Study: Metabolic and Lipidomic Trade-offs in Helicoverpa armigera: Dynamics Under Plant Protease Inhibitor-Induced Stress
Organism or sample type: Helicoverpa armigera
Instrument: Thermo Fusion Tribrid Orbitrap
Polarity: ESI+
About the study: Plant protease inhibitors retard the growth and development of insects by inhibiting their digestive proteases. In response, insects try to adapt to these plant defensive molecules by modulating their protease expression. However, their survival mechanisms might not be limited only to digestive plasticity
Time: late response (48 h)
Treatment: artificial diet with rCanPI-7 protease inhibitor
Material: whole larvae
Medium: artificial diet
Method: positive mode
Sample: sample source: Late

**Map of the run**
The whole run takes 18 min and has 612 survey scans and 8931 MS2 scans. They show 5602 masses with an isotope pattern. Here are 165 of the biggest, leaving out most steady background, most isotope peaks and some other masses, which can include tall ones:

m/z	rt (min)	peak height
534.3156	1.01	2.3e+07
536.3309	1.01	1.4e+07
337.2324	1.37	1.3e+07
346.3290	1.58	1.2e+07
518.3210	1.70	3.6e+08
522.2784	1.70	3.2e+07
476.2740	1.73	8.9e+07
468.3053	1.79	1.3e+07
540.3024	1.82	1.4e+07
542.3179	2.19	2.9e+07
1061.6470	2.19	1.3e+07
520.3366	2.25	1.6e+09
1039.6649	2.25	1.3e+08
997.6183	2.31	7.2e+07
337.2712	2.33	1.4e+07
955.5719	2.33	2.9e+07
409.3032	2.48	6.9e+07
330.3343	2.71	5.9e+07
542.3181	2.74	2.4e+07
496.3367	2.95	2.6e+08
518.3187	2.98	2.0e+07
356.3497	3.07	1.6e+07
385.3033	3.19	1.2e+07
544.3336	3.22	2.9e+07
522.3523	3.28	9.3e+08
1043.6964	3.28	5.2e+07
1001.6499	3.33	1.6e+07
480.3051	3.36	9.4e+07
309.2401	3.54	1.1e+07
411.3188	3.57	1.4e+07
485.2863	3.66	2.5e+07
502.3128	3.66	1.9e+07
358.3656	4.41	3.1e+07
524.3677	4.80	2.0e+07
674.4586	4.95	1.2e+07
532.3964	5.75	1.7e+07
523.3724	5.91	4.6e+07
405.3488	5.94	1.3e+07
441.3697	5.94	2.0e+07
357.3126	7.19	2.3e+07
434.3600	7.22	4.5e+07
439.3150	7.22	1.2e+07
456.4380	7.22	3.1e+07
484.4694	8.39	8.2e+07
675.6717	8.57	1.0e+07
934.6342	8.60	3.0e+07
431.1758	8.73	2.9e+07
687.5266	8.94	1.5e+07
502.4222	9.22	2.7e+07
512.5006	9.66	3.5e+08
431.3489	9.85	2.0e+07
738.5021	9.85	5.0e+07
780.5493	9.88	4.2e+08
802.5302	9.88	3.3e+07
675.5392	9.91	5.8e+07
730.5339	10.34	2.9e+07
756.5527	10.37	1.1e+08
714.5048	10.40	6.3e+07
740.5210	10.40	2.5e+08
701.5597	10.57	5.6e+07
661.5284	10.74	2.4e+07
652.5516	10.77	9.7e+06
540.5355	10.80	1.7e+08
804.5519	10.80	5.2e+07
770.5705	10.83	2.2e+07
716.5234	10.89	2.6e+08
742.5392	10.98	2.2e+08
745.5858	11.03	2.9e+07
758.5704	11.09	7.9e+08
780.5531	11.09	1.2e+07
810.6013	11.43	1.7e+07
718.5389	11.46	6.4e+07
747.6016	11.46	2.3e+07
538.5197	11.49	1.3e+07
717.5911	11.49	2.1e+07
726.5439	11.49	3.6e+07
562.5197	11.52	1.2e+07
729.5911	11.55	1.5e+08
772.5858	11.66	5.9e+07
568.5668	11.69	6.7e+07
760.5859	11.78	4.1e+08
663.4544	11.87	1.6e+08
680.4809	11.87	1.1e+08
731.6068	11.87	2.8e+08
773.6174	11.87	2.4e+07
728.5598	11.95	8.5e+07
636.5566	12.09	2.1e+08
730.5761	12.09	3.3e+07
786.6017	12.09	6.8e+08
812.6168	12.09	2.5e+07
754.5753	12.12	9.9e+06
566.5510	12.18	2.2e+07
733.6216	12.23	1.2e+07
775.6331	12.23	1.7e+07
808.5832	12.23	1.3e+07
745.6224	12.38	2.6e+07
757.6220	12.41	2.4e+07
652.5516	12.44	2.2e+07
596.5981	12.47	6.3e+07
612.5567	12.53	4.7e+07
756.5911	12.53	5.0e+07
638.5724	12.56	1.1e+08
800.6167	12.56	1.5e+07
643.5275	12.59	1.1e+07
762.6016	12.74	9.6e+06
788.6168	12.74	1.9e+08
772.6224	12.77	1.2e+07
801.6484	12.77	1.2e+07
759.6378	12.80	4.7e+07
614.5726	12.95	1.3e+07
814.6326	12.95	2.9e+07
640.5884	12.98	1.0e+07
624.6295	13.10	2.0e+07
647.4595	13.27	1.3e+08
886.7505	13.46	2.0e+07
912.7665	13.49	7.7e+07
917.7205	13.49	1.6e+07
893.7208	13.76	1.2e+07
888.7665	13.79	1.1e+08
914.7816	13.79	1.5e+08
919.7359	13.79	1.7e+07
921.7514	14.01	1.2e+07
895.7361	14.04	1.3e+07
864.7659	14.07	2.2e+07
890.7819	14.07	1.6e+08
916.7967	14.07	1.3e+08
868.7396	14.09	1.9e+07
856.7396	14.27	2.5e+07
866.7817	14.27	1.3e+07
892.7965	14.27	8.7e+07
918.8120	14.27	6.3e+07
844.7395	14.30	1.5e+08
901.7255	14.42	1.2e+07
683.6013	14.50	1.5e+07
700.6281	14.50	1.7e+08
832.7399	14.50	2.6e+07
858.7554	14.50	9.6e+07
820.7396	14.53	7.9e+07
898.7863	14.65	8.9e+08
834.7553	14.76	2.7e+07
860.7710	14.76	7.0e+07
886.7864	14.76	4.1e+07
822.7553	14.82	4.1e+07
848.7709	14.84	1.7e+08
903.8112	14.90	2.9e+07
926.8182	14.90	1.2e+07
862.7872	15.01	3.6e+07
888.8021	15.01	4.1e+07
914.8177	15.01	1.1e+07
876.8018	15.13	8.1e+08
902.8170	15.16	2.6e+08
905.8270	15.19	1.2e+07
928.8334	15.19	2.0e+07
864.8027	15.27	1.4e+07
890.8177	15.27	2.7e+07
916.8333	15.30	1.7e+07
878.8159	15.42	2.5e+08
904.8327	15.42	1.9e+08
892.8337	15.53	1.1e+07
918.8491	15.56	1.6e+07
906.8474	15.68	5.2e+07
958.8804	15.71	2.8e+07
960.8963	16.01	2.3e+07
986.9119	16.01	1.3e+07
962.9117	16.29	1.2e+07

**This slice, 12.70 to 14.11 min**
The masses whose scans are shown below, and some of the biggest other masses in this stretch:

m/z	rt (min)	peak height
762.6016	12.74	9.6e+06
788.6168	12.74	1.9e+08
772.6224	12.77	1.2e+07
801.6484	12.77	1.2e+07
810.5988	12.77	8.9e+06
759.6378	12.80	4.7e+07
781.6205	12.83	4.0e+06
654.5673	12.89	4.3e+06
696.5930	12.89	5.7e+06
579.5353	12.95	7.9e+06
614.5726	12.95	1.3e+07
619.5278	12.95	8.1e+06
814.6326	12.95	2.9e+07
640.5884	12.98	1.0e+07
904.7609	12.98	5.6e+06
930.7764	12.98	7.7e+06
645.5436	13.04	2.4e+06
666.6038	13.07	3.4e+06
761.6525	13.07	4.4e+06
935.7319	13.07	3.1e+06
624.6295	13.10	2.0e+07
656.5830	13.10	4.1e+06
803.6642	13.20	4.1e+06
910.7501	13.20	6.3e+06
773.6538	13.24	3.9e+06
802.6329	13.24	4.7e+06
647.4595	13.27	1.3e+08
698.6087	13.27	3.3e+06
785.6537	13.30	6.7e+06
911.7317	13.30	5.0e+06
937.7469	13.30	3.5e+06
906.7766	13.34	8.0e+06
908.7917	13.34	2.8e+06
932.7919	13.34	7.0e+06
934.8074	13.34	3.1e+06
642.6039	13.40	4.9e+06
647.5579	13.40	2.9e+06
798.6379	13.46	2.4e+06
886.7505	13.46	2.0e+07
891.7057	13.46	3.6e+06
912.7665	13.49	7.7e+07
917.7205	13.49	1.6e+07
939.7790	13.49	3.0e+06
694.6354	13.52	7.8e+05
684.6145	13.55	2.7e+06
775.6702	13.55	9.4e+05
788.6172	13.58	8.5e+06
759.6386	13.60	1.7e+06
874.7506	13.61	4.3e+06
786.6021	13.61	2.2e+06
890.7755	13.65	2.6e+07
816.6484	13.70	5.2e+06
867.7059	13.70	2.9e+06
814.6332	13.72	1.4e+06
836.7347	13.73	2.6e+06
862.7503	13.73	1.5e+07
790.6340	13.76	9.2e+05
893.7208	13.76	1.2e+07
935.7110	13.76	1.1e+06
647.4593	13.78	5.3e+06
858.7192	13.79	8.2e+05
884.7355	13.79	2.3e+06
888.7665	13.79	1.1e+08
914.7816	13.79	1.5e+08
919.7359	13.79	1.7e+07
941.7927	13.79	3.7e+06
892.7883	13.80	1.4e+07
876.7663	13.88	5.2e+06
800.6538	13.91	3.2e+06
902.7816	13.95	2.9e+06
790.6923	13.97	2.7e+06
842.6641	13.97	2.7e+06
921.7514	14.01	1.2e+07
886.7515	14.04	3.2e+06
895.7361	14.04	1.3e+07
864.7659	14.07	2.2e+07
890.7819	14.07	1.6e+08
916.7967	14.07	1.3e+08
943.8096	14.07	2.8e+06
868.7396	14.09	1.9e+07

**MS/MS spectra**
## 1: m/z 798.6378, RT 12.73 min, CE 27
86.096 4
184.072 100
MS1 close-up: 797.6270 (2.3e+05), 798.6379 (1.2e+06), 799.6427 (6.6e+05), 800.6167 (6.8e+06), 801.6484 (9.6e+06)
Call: Level 3: PC O-38:3 | C46H88NO7P | [M+H]+.

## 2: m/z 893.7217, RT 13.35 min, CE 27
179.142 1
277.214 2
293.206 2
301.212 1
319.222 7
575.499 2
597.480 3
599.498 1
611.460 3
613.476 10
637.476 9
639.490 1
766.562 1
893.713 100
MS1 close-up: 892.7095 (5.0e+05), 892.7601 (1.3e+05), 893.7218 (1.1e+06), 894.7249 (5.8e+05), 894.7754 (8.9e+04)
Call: Peaks explained: 637.476 C39H66NaO5+, 293.206 C16H30NaO3+, 179.142 C12H19O+. Best ion formula, uncertain: C55H98NaO7+.

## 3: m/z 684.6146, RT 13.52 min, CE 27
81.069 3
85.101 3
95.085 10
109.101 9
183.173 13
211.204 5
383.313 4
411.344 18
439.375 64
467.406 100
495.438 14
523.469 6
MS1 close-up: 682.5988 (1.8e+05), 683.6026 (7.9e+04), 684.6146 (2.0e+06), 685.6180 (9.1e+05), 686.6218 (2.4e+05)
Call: Fragment formulas: 495.438 C31H59O4+, 467.406 C29H55O4+, 439.375 C27H51O4+, 411.344 C25H47O4+. triacylglycerol; TG 38:0; C41H78O6; [M+NH4]+. Sum composition; the individual chains are not resolved.

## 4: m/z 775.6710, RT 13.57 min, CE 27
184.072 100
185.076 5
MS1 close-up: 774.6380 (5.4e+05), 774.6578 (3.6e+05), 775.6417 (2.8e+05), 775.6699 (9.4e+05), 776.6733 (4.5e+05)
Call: Fragments are those of a sphingomyelin. Mass fits SM 39:0;O2, C44H91N2O6P, as [M+H]+.

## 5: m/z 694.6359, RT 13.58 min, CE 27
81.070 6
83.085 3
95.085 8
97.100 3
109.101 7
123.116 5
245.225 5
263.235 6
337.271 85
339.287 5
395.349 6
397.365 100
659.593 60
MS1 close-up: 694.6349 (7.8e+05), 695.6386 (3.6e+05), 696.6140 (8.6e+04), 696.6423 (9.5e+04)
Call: Peaks explained: 659.593 C43H79O4+, 397.365 C25H49O3+, 337.271 C21H37O3+. Level 3: DG 18:2_22:0 | C43H80O5 | [M+NH4]+. Chain lengths come from the fragments; sn-positions and double-bond positions are open.

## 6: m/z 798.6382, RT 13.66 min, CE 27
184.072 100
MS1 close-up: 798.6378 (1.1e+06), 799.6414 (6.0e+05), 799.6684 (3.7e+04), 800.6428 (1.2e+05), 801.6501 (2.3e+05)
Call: Likely formula C46H88NO7P ([M+H]+, ion C46H89NO7P+). Class: Glycerophospholipids.

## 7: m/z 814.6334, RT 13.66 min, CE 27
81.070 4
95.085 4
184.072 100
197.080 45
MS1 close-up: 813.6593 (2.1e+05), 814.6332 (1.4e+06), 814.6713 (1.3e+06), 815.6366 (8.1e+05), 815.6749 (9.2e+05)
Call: Level 3: PC 38:2 | C46H88NO8P | [M+H]+. Sum composition; the individual chains are not resolved.

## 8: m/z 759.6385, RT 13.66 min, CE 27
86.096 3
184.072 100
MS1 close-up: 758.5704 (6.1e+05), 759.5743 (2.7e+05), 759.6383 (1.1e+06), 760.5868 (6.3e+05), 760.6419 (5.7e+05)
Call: Lipid SM 38:1;O2 (C43H87N2O6P, [M+H]+); chains and positions are not fixed.

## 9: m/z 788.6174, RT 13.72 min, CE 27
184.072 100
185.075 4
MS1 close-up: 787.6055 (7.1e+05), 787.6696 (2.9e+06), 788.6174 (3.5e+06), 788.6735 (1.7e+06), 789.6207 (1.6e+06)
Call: [M+H]+ of PC 36:1, C44H86NO8P (rule-based lipid annotation).

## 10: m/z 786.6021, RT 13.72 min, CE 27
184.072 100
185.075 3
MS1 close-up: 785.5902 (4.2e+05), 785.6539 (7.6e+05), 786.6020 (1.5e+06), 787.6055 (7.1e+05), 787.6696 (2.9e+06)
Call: The ion is C44H85NO8P+. Class: Glycerophospholipids.

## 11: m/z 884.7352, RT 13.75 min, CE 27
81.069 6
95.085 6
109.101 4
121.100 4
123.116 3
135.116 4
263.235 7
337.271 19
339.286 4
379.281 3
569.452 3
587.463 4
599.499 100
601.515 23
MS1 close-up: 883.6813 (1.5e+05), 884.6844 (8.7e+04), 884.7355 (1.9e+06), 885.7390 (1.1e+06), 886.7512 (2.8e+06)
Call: The ion is C53H99NNaO7+. Another ion of the same compound would help confirm this.

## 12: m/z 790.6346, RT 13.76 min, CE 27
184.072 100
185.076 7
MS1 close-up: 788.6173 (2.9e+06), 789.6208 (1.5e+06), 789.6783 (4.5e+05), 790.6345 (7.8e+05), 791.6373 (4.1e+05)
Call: PC 36:0, C44H88NO8P, [M+H]+; phosphatidylcholine by its class-specific fragments. Sum composition; the individual chains are not resolved.

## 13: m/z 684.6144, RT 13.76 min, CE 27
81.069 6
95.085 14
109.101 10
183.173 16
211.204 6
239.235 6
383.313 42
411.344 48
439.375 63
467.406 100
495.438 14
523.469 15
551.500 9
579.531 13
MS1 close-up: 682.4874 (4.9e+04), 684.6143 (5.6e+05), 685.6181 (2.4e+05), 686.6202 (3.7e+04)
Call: Lipid: TG 38:0 (C41H78O6, [M+NH4]+).

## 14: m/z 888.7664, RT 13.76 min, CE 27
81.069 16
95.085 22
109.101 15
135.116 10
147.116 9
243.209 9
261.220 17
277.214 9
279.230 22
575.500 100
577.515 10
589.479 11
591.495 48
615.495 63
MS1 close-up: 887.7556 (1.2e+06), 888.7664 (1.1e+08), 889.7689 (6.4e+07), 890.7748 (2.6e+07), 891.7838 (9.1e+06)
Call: Best ion formula, uncertain: C55H102NO7+.

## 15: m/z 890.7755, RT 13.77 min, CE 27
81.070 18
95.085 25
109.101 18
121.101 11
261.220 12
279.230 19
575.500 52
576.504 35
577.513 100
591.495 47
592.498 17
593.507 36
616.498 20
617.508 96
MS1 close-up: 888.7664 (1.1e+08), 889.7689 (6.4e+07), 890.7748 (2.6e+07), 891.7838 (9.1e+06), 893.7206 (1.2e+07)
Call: Best ion formula, uncertain: C55H104NO7+.

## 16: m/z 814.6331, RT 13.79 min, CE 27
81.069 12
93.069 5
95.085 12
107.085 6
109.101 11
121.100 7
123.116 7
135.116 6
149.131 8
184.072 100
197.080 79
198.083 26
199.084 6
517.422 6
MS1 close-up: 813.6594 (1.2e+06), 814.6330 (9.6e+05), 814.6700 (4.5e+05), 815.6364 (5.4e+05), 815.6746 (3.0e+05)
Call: Lipid: PC 38:2 (C46H88NO8P, [M+H]+).

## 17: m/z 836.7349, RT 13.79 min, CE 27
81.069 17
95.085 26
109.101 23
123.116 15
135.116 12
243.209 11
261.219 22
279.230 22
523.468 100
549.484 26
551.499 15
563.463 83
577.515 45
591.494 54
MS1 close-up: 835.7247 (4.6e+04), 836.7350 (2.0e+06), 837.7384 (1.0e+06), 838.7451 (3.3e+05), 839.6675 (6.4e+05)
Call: Fragments: 563.463 C35H63O5+, 523.468 C33H63O4+. Best ion formula, uncertain: C51H98NO7+.

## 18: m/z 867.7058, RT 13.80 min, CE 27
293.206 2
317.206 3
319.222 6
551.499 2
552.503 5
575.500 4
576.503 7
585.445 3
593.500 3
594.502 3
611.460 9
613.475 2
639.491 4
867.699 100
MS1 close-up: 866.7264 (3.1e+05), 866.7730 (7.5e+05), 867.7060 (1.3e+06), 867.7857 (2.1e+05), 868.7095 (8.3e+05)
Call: Best ion formula, uncertain: C53H96NaO7+.

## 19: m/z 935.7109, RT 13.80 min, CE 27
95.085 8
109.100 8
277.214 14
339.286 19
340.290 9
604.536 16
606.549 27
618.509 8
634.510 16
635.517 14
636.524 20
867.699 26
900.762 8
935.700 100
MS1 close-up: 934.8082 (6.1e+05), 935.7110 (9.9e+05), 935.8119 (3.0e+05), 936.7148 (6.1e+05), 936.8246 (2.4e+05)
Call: Best ion formula, uncertain: C57H100KO7+.

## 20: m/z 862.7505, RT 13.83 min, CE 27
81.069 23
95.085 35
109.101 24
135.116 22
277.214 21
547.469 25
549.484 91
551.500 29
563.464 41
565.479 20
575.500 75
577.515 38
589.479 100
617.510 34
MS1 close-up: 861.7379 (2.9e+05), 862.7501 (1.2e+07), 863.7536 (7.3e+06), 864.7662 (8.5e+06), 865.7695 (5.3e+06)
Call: Best ion formula, uncertain: C53H100NO7+.

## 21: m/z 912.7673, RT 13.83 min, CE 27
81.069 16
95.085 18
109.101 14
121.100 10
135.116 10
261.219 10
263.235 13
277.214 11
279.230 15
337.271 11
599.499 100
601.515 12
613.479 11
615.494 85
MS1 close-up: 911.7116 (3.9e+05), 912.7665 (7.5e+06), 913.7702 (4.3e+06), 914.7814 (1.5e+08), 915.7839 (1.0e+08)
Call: Best ion formula, uncertain: C55H103NNaO7+. Another ion of the same compound would help confirm this.

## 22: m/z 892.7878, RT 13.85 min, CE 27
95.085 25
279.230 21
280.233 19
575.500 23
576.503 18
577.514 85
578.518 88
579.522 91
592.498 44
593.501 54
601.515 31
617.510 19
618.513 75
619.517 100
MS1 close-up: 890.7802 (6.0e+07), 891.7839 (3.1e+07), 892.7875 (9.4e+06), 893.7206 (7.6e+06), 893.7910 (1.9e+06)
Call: Best ion formula, uncertain: C55H104NO7+. The selected precursor is its M+2 isotope peak.

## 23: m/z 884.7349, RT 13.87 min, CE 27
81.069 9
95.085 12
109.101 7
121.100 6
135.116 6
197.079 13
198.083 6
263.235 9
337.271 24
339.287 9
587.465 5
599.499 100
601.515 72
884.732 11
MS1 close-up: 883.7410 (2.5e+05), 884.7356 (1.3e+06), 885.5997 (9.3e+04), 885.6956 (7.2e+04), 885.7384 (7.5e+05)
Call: The ion is C53H99NNaO7+. Another ion of the same compound would help confirm this.

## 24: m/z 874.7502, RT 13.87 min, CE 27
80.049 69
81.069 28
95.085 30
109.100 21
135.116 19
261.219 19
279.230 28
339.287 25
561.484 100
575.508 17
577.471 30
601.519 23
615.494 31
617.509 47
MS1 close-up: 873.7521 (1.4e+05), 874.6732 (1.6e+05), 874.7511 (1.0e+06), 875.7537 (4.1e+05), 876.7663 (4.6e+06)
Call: Best ion formula, uncertain: C54H100NO7+. Class: Glycerolipids.

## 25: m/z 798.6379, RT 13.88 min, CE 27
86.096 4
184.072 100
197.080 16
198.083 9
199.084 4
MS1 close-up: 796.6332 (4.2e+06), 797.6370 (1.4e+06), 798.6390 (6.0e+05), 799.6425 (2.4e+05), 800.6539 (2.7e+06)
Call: Assigned ions: 197.080 C10H13O4+, 184.072 C5H15NO4P+. Level 3: PC O-38:3 | C46H88NO7P | [M+H]+.

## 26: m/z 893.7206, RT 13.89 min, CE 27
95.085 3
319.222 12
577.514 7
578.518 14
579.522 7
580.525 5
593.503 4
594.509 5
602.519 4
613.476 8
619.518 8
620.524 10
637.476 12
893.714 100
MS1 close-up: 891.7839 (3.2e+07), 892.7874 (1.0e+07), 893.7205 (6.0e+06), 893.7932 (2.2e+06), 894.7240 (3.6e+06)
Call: Fragments: 637.476 C39H66NaO5+, 619.518 C37H72NaO5+, 593.503 C35H70NaO5+, 95.085 C7H11+. Best ion formula, uncertain: C55H98NaO7+.

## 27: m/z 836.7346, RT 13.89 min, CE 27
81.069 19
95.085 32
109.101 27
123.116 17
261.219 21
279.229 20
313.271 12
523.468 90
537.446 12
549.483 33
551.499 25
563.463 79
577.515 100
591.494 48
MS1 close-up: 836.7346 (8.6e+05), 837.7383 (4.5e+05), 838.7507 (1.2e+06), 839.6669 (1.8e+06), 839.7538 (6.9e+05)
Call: Fragments: 591.494 C37H67O5+, 577.515 C37H69O4+, 563.463 C35H63O5+, 549.483 C35H65O4+, 523.468 C33H63O4+, 95.085 C7H11+. Best ion formula, uncertain: C51H98NO7+.

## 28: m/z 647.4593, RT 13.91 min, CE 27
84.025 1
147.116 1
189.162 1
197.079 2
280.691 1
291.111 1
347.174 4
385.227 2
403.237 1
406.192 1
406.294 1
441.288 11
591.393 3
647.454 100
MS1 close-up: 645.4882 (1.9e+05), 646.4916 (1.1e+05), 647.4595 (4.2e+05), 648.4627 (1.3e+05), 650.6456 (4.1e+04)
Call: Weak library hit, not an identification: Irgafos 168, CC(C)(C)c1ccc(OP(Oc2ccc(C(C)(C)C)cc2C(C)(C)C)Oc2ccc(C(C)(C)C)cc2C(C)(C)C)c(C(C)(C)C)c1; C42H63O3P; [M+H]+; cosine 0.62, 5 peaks. Neutral losses: C4H8 to 591.393.

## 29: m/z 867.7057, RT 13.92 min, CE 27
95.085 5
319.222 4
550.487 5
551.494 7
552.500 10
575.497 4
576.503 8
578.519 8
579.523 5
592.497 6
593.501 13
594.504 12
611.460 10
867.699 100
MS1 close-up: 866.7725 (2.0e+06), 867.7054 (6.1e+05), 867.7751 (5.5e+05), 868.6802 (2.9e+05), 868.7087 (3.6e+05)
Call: Best ion formula, uncertain: C53H96NaO7+. Class: Glycerolipids. The spectrum may be mixed.

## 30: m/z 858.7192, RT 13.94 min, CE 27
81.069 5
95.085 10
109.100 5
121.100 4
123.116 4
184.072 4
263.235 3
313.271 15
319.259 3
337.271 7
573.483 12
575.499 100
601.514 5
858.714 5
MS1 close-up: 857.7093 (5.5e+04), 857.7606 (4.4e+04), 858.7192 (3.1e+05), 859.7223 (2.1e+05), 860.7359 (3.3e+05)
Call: Best ion formula, uncertain: C51H97NNaO7+. Another ion of the same compound would help confirm this.

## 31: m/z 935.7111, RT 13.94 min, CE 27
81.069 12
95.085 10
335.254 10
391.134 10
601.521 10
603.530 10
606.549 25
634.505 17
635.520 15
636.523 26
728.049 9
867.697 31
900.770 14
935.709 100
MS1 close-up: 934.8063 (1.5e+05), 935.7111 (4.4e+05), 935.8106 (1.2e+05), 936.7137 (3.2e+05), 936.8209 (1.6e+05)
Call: The ion is C57H100KO7+. Class: Glycerolipids. Another ion of the same compound would help confirm this.

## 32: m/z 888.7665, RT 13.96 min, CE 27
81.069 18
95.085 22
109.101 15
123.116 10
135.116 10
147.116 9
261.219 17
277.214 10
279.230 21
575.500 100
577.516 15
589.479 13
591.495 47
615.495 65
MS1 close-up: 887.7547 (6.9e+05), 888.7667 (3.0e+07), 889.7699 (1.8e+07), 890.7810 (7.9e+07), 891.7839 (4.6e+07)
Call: Assigned ions: 615.495 C39H67O5+, 575.500 C37H67O4+. Best ion formula, uncertain: C55H102NO7+.

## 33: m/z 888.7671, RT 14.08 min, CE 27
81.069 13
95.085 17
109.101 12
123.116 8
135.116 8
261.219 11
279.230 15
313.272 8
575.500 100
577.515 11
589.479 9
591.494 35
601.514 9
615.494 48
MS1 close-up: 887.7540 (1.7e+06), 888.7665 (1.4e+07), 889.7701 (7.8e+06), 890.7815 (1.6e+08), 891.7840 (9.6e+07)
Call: Best ion formula, uncertain: C55H102NO7+.

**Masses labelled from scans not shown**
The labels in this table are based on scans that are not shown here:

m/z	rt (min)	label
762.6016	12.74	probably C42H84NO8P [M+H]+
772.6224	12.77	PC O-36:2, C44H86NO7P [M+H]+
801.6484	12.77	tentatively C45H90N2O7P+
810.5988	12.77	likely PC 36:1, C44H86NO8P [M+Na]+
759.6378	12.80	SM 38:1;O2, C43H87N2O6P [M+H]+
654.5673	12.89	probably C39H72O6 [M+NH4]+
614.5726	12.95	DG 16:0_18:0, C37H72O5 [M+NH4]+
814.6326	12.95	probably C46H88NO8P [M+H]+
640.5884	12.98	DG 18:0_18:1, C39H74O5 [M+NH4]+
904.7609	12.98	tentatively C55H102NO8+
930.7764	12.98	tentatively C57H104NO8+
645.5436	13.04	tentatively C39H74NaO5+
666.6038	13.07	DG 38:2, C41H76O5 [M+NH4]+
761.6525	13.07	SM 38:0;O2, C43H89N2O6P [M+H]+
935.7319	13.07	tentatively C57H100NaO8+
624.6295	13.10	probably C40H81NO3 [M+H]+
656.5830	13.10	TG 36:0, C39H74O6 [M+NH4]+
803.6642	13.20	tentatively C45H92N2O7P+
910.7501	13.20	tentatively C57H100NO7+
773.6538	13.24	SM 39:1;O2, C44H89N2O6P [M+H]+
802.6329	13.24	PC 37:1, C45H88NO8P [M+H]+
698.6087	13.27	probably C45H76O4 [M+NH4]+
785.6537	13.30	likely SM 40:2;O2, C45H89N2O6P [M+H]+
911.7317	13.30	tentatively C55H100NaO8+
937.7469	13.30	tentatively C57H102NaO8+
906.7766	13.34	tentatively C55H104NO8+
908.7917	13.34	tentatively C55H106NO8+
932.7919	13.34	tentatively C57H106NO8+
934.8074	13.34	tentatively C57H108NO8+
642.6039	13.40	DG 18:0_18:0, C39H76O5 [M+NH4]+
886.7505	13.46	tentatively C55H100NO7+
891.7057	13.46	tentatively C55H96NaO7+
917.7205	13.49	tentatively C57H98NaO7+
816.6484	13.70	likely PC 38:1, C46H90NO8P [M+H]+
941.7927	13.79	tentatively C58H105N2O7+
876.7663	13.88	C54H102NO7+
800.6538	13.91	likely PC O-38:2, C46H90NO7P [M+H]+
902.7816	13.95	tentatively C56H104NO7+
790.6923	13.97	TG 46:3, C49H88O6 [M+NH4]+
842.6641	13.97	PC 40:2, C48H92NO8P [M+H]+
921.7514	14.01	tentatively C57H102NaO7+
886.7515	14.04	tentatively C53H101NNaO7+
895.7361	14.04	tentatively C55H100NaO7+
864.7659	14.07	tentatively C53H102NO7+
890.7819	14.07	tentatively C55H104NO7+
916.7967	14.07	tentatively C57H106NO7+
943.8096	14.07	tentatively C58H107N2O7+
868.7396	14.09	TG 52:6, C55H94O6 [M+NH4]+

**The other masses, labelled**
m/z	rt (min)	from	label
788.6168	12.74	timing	probably [M+H]+ of the molecule that gives 810.5988 (likely PC 36:1)
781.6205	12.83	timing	probably [M+Na]+ of the molecule that gives 759.6378 (SM 38:1;O2)
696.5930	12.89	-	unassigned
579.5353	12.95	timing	probably [M+H-H2O]+ of the molecule that gives 614.5726 (DG 16:0_18:0)
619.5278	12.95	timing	probably [M+Na]+ of the molecule that gives 614.5726 (DG 16:0_18:0)
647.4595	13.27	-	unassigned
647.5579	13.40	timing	probably [M+Na]+ of the molecule that gives 642.6039 (DG 18:0_18:0)
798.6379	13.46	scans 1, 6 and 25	PC O-38:3, C46H88NO7P [M+H]+
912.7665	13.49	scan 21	tentatively C55H103NNaO7+
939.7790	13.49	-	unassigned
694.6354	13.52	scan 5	DG 18:2_22:0, C43H80O5 [M+NH4]+
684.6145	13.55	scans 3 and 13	TG 38:0, C41H78O6 [M+NH4]+
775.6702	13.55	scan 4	SM 39:0;O2, C44H91N2O6P [M+H]+
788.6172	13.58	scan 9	PC 36:1, C44H86NO8P [M+H]+
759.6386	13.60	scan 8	SM 38:1;O2, C43H87N2O6P [M+H]+
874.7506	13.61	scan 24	tentatively C54H100NO7+
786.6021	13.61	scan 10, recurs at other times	C44H85NO8P+ (perhaps background, or a peak's tail)
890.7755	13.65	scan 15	tentatively C55H104NO7+
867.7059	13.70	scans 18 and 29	tentatively C53H96NaO7+
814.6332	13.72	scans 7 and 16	PC 38:2, C46H88NO8P [M+H]+
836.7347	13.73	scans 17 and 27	tentatively C51H98NO7+
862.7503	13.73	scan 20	tentatively C53H100NO7+
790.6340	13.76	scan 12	PC 36:0, C44H88NO8P [M+H]+
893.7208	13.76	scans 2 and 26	tentatively C55H98NaO7+
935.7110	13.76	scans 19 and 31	tentatively C57H100KO7+, which with 919.7359 and 914.7816 fits [M+K]+ of C57H100O7
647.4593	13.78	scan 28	unassigned
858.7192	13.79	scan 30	tentatively C51H97NNaO7+
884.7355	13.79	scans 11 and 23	probably C53H99NNaO7+
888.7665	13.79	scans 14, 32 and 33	tentatively C55H102NO7+
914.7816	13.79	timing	probably [M+NH4]+ of the molecule that gives 935.7110 (tentatively C57H100O7)
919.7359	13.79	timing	probably [M+Na]+ of the molecule that gives 935.7110 (tentatively C57H100O7)
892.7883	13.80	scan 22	perhaps an isotope peak of C55H104NO7+

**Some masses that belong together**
- At 12.77 min, 2 masses probably come from one molecule, likely PC 36:1 (C44H86NO8P): 810.5988 [M+Na]+ and 788.6168 [M+H]+.
- At 12.80 min, 2 masses probably come from one molecule, SM 38:1;O2 (C43H87N2O6P): 759.6378 [M+H]+ and 781.6205 [M+Na]+.
- At 12.95 min, 3 masses probably come from one molecule, DG 16:0_18:0 (C37H72O5): 614.5726 [M+NH4]+, 619.5278 [M+Na]+ and 579.5353 [M+H-H2O]+.
- At 13.40 min, 2 masses probably come from one molecule, DG 18:0_18:0 (C39H76O5): 642.6039 [M+NH4]+ and 647.5579 [M+Na]+.
- At 13.76 min, 3 masses probably come from one molecule, C57H100O7: 935.7110 [M+K]+, 919.7359 [M+Na]+ and 914.7816 [M+NH4]+.